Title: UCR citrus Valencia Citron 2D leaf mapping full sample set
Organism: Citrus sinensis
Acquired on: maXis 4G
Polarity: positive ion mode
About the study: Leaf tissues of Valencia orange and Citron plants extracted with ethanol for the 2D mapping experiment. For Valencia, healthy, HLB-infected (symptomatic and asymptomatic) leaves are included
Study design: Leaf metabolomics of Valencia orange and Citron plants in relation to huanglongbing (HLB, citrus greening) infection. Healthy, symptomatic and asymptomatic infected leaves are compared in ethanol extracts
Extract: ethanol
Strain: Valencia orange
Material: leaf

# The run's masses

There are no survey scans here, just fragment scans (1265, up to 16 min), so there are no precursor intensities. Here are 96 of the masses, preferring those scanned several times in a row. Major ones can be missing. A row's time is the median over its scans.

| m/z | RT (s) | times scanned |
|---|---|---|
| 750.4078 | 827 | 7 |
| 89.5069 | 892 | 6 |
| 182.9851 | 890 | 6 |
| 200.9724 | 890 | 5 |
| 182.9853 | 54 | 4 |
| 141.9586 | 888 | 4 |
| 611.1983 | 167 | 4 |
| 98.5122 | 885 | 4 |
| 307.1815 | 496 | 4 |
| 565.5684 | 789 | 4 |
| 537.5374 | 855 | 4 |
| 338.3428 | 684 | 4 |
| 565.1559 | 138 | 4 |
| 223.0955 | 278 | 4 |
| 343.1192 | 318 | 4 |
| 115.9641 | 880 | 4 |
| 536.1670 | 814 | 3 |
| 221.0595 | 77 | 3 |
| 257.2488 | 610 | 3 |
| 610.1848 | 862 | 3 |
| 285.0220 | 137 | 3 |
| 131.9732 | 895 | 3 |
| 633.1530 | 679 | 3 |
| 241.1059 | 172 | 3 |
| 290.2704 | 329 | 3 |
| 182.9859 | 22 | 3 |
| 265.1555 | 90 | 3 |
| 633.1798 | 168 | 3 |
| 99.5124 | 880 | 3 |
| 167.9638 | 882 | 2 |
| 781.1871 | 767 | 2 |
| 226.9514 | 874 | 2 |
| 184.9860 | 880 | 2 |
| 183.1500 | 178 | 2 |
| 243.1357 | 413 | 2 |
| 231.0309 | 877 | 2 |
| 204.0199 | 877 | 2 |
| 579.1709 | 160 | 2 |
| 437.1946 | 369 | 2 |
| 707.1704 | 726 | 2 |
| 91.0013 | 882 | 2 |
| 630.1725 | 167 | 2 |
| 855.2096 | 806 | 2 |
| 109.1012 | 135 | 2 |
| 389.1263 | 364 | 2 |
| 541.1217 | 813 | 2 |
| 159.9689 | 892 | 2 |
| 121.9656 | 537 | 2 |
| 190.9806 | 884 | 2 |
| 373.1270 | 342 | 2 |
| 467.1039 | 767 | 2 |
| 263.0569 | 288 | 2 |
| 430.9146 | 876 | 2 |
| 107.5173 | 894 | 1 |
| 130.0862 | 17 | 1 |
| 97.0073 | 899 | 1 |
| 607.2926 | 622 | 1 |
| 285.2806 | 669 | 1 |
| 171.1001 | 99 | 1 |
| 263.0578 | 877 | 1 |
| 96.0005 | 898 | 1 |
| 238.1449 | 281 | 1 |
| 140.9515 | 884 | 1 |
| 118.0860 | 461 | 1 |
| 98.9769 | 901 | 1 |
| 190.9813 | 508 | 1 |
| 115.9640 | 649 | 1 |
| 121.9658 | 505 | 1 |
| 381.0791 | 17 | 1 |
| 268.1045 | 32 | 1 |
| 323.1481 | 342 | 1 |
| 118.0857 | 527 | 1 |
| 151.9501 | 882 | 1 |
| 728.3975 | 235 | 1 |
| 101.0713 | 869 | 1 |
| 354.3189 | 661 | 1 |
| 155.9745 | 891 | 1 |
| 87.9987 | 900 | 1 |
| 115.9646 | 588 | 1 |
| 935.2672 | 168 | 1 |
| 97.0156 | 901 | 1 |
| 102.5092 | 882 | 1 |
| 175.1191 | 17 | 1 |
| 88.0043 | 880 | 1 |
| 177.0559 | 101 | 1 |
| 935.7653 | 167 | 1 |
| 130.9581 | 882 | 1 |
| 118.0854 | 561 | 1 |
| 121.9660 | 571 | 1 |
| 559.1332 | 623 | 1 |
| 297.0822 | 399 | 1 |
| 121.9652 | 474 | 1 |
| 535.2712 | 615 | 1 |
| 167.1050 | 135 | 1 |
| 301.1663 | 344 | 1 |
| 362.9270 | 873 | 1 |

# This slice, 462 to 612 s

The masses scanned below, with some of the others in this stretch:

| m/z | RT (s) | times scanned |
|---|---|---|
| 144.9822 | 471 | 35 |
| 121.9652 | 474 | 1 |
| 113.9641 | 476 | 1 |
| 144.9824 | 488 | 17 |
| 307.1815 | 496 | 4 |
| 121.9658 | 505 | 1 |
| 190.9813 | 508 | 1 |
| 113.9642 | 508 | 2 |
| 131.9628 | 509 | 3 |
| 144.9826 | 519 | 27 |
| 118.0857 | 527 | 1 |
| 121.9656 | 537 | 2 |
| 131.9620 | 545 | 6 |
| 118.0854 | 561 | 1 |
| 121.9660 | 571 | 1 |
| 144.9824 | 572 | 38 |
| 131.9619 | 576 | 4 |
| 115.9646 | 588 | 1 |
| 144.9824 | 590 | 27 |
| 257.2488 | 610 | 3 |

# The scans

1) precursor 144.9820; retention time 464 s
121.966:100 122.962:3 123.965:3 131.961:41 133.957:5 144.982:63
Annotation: Reads as inorganic or metal-containing ion.

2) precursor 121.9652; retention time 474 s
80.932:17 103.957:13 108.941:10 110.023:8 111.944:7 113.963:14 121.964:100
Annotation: Reads as inorganic or metal-containing ion.

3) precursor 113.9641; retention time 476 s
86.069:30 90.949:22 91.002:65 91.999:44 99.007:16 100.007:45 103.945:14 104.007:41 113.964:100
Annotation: Reads as inorganic or metal-containing ion. A better scan would help confirm this.

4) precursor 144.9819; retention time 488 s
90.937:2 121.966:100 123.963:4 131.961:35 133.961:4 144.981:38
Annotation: Reads as inorganic or metal-containing ion.

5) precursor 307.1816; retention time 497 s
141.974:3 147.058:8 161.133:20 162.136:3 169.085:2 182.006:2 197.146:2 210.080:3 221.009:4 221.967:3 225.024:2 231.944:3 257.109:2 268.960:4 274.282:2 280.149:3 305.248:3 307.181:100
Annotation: Ion formula probably C20H23N2O+.

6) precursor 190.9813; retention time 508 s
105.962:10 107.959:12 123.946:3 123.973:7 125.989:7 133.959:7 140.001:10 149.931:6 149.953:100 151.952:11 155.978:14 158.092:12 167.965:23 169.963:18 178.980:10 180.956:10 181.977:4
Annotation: Reads as inorganic or metal-containing ion. A better scan would help confirm this.

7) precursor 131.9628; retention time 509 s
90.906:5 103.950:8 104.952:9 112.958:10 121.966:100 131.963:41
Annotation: Reads as inorganic or metal-containing ion. A better scan would help confirm this.

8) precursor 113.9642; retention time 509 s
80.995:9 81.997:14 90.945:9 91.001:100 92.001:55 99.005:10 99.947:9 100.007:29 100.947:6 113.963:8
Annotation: Reads as inorganic or metal-containing ion. A better scan would help confirm this.

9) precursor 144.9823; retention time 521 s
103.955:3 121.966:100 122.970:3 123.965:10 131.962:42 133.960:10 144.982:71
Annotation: Reads as inorganic or metal-containing ion.

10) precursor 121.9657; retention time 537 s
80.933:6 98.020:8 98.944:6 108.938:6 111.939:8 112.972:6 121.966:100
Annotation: Reads as inorganic or metal-containing ion. A better scan would help confirm this.

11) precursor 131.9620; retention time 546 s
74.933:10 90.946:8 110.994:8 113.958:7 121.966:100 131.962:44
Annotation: Reads as inorganic or metal-containing ion. A better scan would help confirm this.

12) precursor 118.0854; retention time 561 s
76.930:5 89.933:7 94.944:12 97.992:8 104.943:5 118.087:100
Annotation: Ion formula probably C5H12NO2+.

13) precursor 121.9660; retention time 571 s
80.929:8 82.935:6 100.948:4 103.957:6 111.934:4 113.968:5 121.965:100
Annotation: Reads as inorganic or metal-containing ion. A better scan would help confirm this.

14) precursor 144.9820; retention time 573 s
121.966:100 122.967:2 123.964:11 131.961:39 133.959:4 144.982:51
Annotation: Reads as inorganic or metal-containing ion.

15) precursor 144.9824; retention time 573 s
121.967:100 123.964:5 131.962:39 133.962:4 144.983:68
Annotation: Reads as inorganic or metal-containing ion.

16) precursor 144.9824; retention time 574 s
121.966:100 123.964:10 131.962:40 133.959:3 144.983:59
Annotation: Reads as inorganic or metal-containing ion.

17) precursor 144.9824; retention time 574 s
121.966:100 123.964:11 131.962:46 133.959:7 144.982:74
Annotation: Reads as inorganic or metal-containing ion.

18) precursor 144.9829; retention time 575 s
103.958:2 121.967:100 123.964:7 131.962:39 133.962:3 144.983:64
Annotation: Ion formula probably C5H2N2NaS+. A better scan would help confirm this. Much of the strong signal is not assigned to this ion.

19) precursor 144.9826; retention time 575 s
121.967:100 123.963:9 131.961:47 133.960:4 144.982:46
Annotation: Reads as inorganic or metal-containing ion.

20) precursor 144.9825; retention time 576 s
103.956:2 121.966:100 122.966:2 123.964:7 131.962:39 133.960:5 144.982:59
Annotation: Reads as inorganic or metal-containing ion.

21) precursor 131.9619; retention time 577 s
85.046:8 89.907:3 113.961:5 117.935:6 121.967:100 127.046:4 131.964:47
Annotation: Reads as inorganic or metal-containing ion.

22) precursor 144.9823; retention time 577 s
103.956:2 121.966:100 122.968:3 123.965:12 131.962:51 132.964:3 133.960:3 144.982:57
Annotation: Reads as inorganic or metal-containing ion.

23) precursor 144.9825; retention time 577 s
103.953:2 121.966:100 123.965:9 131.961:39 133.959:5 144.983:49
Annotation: Reads as inorganic or metal-containing ion.

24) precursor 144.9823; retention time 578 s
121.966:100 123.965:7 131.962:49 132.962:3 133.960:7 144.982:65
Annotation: Reads as inorganic or metal-containing ion.

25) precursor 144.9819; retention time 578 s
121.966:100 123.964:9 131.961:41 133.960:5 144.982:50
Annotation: Reads as inorganic or metal-containing ion.

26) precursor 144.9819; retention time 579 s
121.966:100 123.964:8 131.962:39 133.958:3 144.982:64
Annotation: Reads as inorganic or metal-containing ion.

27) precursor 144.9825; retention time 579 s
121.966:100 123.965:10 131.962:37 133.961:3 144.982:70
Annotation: Reads as inorganic or metal-containing ion.

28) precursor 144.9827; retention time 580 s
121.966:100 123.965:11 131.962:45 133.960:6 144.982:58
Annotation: Ion formula probably C2H7ClO3P+. A better scan would help confirm this. Much of the strong signal is not assigned to this ion.

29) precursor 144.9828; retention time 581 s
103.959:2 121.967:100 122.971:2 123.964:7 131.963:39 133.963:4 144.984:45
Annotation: Ion formula probably C2H7ClO3P+. A better scan would help confirm this. Much of the strong signal is not assigned to this ion.

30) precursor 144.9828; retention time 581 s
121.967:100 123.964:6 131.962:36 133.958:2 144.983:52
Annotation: Ion formula probably C5H2N2NaS+. A better scan would help confirm this. Much of the strong signal is not assigned to this ion.

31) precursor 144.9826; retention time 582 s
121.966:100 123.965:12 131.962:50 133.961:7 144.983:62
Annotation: Reads as inorganic or metal-containing ion.

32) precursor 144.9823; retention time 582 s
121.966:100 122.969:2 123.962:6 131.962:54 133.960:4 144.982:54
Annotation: Reads as inorganic or metal-containing ion.

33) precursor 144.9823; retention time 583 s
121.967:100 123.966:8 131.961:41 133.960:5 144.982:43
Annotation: Reads as inorganic or metal-containing ion.

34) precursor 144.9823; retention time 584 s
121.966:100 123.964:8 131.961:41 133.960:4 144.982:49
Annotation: Reads as inorganic or metal-containing ion.

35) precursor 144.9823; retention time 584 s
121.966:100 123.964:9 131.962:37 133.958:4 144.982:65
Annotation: Reads as inorganic or metal-containing ion.

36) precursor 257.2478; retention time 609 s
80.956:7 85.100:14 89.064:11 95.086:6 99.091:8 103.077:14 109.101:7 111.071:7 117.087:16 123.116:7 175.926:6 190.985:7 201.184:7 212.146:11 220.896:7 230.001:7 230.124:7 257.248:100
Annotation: Ion formula probably C16H33O2+.

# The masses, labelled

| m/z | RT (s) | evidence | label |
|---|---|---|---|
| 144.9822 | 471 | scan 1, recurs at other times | probably an inorganic or metal-containing ion (perhaps background, or a peak's tail) |
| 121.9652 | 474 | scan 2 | probably an inorganic or metal-containing ion |
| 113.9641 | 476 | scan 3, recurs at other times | probably an inorganic or metal-containing ion (perhaps background, or a peak's tail) |
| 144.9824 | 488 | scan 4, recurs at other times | probably an inorganic or metal-containing ion (perhaps background, or a peak's tail) |
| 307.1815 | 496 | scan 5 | tentatively C20H23N2O+ |
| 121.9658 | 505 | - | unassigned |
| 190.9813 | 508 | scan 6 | probably an inorganic or metal-containing ion |
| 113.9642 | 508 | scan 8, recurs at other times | probably an inorganic or metal-containing ion (perhaps background, or a peak's tail) |
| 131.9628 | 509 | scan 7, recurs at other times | probably an inorganic or metal-containing ion (perhaps background, or a peak's tail) |
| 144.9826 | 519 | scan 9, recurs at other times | probably an inorganic or metal-containing ion (perhaps background, or a peak's tail) |
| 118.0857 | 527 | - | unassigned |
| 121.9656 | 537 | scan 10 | probably an inorganic or metal-containing ion |
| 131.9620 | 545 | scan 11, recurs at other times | probably an inorganic or metal-containing ion (perhaps background, or a peak's tail) |
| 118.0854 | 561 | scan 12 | tentatively C5H12NO2+ |
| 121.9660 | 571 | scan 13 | probably an inorganic or metal-containing ion |
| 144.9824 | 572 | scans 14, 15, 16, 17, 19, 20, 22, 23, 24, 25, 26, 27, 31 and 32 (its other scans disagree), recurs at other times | probably an inorganic or metal-containing ion (perhaps background, or a peak's tail) |
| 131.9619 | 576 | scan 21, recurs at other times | probably an inorganic or metal-containing ion (perhaps background, or a peak's tail) |
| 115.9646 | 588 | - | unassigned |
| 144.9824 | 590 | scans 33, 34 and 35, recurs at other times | probably an inorganic or metal-containing ion (perhaps background, or a peak's tail) |
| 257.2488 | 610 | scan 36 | tentatively C16H33O2+ |